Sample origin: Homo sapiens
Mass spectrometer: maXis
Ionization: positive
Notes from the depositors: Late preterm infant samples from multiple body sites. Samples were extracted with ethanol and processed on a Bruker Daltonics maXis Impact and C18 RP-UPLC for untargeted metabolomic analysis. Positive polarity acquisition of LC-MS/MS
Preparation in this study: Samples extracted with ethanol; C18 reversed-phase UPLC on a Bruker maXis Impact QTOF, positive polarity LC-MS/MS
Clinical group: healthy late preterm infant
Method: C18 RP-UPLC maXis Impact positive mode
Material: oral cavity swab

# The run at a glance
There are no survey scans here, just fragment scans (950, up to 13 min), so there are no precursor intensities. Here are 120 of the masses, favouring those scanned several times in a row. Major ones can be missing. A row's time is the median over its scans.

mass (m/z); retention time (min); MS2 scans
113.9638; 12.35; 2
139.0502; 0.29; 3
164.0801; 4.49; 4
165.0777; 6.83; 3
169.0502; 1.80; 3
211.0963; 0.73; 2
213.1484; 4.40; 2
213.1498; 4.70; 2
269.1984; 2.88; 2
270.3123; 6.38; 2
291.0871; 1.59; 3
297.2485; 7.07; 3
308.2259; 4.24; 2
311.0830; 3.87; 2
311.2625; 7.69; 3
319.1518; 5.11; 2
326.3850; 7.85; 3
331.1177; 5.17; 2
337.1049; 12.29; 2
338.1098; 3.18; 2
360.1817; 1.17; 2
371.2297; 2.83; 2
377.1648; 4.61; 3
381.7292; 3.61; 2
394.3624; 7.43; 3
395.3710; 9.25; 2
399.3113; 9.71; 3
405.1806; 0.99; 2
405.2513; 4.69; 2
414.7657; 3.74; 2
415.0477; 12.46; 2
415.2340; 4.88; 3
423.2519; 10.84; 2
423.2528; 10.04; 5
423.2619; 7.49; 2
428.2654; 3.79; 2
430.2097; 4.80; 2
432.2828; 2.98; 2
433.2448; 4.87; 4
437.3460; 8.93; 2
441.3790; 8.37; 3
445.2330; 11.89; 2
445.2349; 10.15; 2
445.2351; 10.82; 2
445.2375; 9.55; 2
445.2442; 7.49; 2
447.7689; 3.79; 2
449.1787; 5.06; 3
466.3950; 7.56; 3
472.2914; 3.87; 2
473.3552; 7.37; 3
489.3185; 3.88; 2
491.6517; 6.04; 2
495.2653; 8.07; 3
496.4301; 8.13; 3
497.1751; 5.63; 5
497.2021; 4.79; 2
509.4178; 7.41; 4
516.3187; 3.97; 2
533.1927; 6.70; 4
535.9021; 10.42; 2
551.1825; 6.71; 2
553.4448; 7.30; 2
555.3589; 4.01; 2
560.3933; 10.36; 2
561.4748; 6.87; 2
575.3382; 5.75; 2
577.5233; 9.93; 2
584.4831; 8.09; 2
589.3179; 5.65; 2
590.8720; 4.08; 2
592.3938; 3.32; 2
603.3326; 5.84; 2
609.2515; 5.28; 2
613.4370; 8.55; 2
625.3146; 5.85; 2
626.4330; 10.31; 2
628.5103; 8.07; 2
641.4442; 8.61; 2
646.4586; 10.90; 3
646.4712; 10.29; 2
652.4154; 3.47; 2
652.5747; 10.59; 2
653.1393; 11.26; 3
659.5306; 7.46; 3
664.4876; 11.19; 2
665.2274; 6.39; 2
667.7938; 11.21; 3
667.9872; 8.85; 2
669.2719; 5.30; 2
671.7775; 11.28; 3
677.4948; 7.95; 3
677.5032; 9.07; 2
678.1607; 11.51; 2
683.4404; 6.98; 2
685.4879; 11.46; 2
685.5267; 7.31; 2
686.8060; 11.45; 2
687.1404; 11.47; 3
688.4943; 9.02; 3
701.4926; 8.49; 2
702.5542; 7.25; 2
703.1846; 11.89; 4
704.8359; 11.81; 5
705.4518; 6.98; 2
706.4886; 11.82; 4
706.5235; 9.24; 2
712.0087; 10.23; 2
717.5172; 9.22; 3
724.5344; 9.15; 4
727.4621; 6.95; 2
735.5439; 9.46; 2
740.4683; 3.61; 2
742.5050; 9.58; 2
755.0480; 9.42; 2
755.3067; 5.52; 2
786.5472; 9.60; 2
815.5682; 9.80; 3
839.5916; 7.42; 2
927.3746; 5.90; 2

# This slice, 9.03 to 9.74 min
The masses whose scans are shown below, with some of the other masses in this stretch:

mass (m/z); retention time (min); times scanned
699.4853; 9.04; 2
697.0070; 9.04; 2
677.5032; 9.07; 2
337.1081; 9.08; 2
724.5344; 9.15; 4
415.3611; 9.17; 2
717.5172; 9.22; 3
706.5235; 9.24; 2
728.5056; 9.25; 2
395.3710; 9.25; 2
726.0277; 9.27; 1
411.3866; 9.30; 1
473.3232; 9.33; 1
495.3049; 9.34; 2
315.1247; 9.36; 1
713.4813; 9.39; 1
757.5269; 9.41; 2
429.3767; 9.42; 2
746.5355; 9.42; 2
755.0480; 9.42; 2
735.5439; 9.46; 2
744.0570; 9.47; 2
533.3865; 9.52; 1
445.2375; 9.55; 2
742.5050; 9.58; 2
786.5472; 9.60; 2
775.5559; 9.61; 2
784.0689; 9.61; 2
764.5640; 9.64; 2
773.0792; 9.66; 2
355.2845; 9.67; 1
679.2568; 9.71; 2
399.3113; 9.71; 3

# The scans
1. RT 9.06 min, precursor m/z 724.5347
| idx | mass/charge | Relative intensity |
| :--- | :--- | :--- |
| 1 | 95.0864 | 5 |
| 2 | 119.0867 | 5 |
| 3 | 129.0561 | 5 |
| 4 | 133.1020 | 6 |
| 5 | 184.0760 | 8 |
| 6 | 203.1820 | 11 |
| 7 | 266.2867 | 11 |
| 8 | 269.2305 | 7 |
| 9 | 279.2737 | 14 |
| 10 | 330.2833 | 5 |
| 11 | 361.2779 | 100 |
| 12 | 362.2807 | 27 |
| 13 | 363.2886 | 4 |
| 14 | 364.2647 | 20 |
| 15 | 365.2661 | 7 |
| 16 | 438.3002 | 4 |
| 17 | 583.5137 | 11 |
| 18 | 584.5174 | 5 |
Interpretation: The ion is C41H75NO7P+. Class: Glycerophospholipids.

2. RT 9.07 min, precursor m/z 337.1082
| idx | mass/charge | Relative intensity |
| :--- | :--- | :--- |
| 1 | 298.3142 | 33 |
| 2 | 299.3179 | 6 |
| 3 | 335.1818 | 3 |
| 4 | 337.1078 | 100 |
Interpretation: Best ion formula, uncertain: C18H18NaO5+. A better scan would help confirm this.

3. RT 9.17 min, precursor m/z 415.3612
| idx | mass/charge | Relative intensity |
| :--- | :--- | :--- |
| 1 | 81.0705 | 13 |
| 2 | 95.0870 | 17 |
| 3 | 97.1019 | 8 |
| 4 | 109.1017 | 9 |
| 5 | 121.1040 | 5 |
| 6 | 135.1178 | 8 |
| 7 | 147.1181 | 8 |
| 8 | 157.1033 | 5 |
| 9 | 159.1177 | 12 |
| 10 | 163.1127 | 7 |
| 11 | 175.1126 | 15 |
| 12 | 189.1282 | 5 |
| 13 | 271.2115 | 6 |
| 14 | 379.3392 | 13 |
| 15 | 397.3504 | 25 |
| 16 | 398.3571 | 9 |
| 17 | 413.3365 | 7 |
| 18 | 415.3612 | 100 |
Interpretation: Fragments: 397.3504 C28H45O+, 379.3392 C28H43+, 175.1126 C12H15O+, 95.0870 C7H11+. Likely formula C28H46O2 ([M+H]+, ion C28H47O2+).
Possible structures for C28H46O2 [M+H]+ (probability):
  CC(C)C(C)CCC(C)C1CCC2C3C(C=O)=C4CC(O)CCC4(C)C3CCC12C 0.08
  7-Ketocampesterol, CC(C)C(C)CCC(C)C1CCC2C3C(=O)C=C4CC(O)CCC4(C)C3CCC12C 0.03
  none of these 0.89

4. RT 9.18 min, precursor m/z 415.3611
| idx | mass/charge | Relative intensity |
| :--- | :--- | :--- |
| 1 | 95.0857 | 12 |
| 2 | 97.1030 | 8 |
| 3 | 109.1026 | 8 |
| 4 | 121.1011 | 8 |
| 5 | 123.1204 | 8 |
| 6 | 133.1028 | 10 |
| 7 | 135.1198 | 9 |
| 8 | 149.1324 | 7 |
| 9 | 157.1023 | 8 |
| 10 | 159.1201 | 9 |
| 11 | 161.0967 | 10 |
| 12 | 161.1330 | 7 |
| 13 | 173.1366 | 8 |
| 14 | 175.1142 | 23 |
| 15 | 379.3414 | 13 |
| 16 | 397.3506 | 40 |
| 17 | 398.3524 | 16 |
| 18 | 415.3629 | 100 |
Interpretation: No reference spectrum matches. No confident formula. Mass differences fit H2O to 397.3506, 2 H2O to 379.3414. Small ions: 157.1023 C12H13+, 133.1028 C10H13+, 121.1011 C9H13+, 109.1026 C8H13+, 95.0857 C7H11+.

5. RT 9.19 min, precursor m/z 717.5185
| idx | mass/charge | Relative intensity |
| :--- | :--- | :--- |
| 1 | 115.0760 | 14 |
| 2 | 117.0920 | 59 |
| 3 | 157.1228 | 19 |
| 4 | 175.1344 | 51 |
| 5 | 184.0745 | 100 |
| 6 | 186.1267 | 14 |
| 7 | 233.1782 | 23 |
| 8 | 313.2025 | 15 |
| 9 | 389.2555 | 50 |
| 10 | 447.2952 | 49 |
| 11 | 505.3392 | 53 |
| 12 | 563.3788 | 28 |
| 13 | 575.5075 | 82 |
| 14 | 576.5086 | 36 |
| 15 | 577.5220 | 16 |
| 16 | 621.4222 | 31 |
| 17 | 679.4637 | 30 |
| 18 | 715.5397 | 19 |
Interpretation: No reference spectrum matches. No confident formula.

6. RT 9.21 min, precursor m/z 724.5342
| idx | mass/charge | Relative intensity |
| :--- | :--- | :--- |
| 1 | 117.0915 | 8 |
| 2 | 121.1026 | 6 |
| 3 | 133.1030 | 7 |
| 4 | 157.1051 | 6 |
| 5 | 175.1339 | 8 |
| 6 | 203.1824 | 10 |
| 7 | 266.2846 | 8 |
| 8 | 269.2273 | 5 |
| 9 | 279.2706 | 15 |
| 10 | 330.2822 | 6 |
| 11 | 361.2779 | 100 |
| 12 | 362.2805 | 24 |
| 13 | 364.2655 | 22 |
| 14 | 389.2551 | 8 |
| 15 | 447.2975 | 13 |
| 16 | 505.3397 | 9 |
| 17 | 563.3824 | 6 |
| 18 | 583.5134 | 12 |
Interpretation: Lipid PE O-36:5 (C41H74NO7P, [M+H]+); chains and positions are not fixed.

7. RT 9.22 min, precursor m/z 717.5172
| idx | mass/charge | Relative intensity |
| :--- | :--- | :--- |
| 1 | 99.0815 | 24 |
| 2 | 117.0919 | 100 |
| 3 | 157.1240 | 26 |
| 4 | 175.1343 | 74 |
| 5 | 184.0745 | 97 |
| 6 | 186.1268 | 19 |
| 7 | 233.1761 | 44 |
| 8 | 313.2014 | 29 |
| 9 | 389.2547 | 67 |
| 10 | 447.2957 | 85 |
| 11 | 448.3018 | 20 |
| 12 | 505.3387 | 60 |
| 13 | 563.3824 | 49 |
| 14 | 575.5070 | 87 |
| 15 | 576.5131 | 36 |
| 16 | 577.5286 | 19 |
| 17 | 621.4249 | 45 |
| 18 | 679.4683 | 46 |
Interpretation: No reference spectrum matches. No confident formula. Small ions: 157.1240 C9H17O2+, 99.0815 C6H11O+.

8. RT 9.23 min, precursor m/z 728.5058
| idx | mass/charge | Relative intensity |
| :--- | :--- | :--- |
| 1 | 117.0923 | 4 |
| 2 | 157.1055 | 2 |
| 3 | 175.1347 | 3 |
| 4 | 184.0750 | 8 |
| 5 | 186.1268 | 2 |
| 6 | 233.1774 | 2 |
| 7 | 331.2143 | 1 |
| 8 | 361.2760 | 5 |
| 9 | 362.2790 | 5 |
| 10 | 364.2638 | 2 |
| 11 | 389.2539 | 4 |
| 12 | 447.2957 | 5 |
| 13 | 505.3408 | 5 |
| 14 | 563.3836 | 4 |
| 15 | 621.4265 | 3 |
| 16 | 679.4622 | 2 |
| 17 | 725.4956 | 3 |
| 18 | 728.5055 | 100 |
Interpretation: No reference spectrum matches. No confident formula. Small ions: 117.0923 C6H13O2+.

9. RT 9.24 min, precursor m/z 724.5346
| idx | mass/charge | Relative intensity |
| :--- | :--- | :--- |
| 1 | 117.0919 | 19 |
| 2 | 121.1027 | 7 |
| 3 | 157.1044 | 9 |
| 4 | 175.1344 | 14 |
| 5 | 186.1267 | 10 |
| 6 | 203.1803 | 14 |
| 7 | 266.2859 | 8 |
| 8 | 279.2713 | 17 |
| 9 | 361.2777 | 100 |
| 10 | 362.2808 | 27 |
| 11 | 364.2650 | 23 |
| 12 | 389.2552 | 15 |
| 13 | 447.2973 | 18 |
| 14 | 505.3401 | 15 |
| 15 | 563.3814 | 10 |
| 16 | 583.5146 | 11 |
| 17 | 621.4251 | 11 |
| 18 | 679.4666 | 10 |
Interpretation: Fragments: 279.2713 C19H35O+, 203.1803 C15H23+, 175.1344 C9H19O3+, 117.0919 C6H13O2+. The ion is C41H75NO7P+.

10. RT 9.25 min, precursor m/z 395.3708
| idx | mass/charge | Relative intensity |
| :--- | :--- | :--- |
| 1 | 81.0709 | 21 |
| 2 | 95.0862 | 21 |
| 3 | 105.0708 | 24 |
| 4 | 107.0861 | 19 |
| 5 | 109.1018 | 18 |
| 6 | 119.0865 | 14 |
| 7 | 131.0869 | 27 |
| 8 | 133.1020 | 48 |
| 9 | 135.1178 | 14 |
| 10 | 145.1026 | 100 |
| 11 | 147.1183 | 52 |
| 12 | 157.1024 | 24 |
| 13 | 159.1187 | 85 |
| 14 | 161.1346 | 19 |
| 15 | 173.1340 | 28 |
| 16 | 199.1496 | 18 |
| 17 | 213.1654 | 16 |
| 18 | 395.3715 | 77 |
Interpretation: Likely formula C29H50O2 ([M+H-2H2O]+, ion C29H47+). Class: Steroids and steroid derivatives.

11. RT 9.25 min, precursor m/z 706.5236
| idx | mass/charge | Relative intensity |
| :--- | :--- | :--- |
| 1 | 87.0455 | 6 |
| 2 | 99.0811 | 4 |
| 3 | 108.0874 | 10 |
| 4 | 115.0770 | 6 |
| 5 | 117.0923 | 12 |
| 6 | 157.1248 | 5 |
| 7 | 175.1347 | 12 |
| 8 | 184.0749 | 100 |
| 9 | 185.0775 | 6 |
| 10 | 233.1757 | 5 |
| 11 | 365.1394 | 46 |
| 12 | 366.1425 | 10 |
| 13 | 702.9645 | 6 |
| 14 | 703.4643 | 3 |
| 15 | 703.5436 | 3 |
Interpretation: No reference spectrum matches. No confident formula. Small ions: 117.0923 C6H13O2+, 115.0770 C6H11O2+, 87.0455 C4H7O2+.

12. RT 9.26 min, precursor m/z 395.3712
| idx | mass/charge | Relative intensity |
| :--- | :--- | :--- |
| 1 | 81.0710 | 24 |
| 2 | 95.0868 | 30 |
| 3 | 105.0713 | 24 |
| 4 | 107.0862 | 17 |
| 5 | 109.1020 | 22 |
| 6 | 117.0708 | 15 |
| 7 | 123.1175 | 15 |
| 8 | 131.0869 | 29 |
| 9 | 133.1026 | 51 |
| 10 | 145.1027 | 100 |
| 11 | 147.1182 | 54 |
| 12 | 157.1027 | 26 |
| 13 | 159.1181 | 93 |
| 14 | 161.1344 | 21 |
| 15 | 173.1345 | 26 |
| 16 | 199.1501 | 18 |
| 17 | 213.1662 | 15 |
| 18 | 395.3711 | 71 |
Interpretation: Assigned product ions: 159.1181 C12H15+, 147.1182 C11H15+, 145.1027 C11H13+. Best ion formula, uncertain: C29H47+. Class: Steroids and steroid derivatives.
Possible structures (probability):
  Ikshusterol, CCC(CCC(C)C1CCC2C3C(O)C=C4CC(O)CCC4(C)C3CCC12C)C(C)C as [M+H-2H2O]+ 0.19
  Stigmast-4-ene-3,6-diol, CCC(CCC(C)C1CCC2C3CC(O)C4=CC(O)CCC4(C)C3CCC12C)C(C)C as [M+H-2H2O]+ 0.04
  CCC(CCC(C)C1CCC2C3C=CC4=CC=CCC4(C)C3CCC12C)C(C)C as [M+H]+ 0.04
  none of these 0.73

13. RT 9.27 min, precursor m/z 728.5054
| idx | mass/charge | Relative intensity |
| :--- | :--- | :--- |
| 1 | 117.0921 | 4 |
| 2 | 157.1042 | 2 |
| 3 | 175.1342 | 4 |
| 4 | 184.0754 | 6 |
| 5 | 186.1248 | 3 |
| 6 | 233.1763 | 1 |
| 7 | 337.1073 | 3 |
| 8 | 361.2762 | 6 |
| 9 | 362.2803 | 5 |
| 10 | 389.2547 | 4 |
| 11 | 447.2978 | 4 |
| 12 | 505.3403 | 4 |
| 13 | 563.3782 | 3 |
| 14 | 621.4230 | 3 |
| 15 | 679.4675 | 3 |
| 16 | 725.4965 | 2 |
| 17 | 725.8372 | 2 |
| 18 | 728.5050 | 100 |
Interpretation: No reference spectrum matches. No confident formula. Small ions: 117.0921 C6H13O2+.

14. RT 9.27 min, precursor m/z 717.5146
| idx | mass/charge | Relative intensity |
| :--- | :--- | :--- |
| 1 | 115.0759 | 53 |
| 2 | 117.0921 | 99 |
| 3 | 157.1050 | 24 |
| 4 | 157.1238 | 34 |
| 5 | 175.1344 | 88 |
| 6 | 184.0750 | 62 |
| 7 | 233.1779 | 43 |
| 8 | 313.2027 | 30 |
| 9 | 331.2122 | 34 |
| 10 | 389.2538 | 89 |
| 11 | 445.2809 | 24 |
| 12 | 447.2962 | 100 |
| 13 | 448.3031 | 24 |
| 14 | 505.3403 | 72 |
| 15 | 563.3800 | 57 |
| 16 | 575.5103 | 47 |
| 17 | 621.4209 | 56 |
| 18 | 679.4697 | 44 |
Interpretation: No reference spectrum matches. No confident formula. Small ions: 157.1238 C9H17O2+, 117.0921 C6H13O2+.

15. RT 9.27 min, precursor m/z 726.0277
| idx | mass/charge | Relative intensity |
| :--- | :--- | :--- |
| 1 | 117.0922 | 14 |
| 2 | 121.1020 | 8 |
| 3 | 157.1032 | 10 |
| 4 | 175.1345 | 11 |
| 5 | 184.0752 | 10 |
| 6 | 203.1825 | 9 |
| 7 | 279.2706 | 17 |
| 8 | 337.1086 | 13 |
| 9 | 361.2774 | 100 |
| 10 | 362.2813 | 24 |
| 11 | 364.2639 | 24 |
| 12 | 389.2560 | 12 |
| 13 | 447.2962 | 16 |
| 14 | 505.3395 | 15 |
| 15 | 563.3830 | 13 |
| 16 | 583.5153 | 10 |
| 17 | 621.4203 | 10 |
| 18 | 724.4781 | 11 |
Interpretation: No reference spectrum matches. No confident formula. Small ions: 121.1020 C9H13+, 117.0922 C6H13O2+.

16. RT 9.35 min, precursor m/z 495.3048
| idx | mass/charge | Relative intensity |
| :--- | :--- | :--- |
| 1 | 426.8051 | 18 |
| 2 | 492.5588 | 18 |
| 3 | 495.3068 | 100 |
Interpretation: The ion is C29H45NaO3P+. This ion alone may not settle the call.

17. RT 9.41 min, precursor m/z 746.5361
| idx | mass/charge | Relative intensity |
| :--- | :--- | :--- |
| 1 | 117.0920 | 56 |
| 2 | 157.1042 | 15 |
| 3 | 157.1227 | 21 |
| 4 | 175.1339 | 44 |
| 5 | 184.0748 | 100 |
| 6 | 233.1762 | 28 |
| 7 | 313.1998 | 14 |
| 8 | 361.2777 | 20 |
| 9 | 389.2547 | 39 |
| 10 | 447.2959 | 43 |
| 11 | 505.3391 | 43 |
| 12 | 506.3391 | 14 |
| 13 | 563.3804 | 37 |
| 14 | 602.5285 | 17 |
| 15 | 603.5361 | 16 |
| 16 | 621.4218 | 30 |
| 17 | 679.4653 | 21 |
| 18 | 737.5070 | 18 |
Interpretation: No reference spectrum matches. No confident formula. Small ions: 117.0920 C6H13O2+.

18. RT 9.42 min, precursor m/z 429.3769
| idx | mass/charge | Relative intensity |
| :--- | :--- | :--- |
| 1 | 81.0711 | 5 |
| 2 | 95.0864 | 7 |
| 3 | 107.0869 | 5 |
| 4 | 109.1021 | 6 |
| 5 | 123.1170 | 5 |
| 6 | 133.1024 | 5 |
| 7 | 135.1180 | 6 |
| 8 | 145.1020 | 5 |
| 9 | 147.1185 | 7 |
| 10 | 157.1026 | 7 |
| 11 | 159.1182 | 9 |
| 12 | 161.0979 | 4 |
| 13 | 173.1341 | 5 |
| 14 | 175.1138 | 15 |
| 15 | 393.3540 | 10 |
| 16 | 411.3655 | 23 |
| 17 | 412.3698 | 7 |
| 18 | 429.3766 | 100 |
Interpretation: Fragment formulas: 411.3655 C29H47O+, 393.3540 C29H45+, 175.1138 C12H15O+, 159.1182 C12H15+. Tentatively CCC(CCC(C)C1CCC2C3C(=O)C=C4CC(O)CCC4(C)C3CCC12C)C(C)C or a related isomer (C29H48O2, [M+H]+). Class: Steroids and steroid derivatives.
Possible structures for C29H48O2 [M+H]+ (probability):
  CCC(CCC(C)C1CCC2C3C(=O)C=C4CC(O)CCC4(C)C3CCC12C)C(C)C 0.24
  6alpha-hydroxystigmast-4-en-3-one, CCC(CCC(C)C1CCC2C3CC(O)C4=CC(=O)CCC4(C)C3CCC12C)C(C)C 0.10
  CCC(CCC(C)C1CCC2C3C(C=O)=C4CC(O)CCC4(C)C3CCC12C)C(C)C 0.05
  none of these 0.61

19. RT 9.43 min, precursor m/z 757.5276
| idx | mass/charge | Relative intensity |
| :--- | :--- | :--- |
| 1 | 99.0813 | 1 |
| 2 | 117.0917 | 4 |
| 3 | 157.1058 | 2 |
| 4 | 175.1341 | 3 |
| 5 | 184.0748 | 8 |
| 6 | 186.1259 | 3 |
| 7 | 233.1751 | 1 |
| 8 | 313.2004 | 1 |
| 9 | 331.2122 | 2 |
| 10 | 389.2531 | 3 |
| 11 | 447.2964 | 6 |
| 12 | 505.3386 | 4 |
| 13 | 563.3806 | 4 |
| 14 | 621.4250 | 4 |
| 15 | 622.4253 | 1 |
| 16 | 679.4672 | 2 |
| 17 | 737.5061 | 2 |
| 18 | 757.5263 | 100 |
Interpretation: Best ion formula, uncertain: C42H75N2NaO6P+. This ion alone may not settle the call.

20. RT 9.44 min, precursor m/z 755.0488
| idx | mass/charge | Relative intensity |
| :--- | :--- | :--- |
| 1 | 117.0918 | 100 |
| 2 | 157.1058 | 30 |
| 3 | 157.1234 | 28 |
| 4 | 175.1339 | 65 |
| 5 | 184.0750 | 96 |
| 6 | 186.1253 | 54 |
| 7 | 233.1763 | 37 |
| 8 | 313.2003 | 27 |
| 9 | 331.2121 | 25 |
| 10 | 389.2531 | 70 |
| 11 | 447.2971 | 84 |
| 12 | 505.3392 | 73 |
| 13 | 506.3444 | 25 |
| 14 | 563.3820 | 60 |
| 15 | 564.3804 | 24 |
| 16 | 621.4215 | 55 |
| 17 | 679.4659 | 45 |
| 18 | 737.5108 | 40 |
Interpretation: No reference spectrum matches. No confident formula.

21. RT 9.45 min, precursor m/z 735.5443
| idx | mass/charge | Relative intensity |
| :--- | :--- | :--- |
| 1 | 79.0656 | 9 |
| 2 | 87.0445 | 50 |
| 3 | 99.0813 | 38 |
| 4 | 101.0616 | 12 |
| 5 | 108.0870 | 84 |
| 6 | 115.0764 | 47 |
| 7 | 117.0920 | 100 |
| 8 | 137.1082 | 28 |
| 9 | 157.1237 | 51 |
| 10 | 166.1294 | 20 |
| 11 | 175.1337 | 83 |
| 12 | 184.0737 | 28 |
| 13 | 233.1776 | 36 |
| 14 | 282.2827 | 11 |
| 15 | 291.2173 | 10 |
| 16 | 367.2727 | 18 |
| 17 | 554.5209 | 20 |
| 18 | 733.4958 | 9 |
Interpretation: Best ion formula, uncertain: C42H76N2O6P+. A better scan would help confirm this.

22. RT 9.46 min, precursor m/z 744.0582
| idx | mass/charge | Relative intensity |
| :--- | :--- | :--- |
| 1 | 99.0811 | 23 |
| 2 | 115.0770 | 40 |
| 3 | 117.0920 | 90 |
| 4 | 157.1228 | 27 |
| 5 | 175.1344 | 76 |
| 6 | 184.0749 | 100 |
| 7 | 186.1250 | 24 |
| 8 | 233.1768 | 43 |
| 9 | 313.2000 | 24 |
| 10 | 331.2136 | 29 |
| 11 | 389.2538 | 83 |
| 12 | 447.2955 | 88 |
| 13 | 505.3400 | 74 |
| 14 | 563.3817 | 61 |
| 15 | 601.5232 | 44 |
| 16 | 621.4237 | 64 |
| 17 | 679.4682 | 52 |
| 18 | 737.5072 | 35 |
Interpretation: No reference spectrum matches. No confident formula. Small ions: 117.0920 C6H13O2+, 115.0770 C6H11O2+.

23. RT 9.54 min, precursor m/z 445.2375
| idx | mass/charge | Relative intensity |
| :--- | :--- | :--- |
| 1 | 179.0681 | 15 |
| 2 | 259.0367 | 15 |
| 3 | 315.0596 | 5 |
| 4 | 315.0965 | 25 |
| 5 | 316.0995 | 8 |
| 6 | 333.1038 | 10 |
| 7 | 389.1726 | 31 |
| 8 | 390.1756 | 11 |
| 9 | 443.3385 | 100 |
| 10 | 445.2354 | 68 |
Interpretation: Fragment formulas: 389.1726 C16H31NaO7P+, 315.0965 C12H21NaO6P+, 259.0367 C8H13NaO6P+, 179.0681 C8H12NaO3+. Best ion formula, uncertain: C20H39NaO7P+.

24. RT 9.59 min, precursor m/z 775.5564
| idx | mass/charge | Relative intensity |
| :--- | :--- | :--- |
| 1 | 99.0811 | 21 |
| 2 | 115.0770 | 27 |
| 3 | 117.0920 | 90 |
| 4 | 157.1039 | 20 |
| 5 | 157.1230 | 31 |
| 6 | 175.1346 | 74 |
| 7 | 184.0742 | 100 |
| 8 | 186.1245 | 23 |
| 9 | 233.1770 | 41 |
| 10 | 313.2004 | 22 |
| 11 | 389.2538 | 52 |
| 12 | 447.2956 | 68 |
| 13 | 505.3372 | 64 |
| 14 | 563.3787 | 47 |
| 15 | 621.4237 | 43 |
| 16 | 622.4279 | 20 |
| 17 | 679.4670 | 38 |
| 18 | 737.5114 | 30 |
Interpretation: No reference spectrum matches. No confident formula. Small ions: 117.0920 C6H13O2+, 115.0770 C6H11O2+.

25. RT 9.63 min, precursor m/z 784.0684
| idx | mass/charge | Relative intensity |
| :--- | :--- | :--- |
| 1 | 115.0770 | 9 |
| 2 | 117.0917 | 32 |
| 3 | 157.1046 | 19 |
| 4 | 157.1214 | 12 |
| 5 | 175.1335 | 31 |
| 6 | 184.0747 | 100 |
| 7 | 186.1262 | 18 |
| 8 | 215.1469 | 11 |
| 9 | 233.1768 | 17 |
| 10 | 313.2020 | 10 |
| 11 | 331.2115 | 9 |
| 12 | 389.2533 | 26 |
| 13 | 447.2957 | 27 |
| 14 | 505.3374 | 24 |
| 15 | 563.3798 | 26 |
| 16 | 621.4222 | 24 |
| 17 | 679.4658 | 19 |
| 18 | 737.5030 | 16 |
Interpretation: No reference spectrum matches. No confident formula. Small ions: 115.0770 C6H11O2+.

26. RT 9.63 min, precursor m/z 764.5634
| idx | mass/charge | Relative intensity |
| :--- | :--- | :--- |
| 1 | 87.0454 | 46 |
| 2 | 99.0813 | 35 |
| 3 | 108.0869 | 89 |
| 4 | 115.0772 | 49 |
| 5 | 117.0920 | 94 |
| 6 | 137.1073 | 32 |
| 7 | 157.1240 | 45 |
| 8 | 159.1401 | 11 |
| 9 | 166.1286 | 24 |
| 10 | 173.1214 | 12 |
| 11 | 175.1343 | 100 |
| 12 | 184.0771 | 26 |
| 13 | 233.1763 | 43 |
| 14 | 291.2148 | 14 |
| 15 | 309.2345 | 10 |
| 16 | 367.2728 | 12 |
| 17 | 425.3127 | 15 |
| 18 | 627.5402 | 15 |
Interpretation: Likely the lipid PC O-36:6 (C44H78NO7P, [M+H]+). A better scan would help confirm this.

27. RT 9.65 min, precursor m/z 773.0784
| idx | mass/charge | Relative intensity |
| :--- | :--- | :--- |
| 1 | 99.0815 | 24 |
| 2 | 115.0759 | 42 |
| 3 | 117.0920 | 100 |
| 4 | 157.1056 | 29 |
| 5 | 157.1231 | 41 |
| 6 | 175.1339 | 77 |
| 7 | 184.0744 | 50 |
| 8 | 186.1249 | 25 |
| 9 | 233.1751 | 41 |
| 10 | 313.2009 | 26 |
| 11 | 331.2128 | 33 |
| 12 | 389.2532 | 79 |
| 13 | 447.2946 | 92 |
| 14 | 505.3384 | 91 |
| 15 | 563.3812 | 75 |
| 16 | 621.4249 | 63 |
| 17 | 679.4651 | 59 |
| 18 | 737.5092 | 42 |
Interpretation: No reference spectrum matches. No confident formula. Small ions: 117.0920 C6H13O2+, 99.0815 C6H11O+.

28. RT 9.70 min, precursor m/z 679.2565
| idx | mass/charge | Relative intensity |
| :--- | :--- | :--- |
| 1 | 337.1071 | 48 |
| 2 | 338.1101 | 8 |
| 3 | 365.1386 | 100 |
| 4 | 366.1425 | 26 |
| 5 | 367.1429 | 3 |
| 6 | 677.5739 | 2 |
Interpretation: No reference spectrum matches. Ranked ion formulas (unconfirmed): C40H39O10+, score 0.18.

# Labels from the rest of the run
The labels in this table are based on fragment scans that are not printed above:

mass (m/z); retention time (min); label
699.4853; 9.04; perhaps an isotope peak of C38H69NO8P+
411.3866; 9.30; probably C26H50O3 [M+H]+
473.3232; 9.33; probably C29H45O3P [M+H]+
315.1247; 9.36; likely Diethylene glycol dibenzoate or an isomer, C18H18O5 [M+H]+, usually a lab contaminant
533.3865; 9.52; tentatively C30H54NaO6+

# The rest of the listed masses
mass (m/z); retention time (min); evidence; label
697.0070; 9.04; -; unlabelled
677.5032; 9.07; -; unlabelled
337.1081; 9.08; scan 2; tentatively C18H18NaO5+
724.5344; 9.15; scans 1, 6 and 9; PE O-36:5, C41H74NO7P [M+H]+
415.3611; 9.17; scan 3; probably C28H46O2 [M+H]+
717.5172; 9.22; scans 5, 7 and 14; unlabelled
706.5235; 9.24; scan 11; unlabelled
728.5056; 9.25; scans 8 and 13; unlabelled
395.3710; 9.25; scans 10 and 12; probably C29H50O2 [M+H-2H2O]+
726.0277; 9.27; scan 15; unlabelled
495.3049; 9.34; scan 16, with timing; probably [M+Na]+ of the molecule that gives 473.3232 (C29H45O3P)
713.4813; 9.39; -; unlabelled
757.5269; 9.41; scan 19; tentatively C42H75N2NaO6P+
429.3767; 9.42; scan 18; tentatively CCC(CCC(C)C1CCC2C3C(=O)C=C4CC(O)CCC4(C)C3CCC12C)C(C)C or an isomer, C29H48O2 [M+H]+
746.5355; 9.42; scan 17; unlabelled
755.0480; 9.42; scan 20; unlabelled
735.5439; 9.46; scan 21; tentatively C42H76N2O6P+
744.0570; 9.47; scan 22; unlabelled
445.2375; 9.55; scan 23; tentatively C20H39NaO7P+
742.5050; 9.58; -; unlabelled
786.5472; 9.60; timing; probably [M+Na]+ of the molecule that gives 764.5640 (likely PC O-36:6)
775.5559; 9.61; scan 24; unlabelled
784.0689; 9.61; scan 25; unlabelled
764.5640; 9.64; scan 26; likely PC O-36:6, C44H78NO7P [M+H]+
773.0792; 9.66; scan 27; unlabelled
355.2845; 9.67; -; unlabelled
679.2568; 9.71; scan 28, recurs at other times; unlabelled (perhaps background, or a peak's tail)
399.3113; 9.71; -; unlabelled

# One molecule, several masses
- At 9.33 min, 2 masses probably come from one molecule, C29H45O3P: 473.3232 [M+H]+ and 495.3049 [M+Na]+.
- At 9.64 min, 2 masses probably come from one molecule, likely PC O-36:6 (C44H78NO7P): 764.5640 [M+H]+ and 786.5472 [M+Na]+.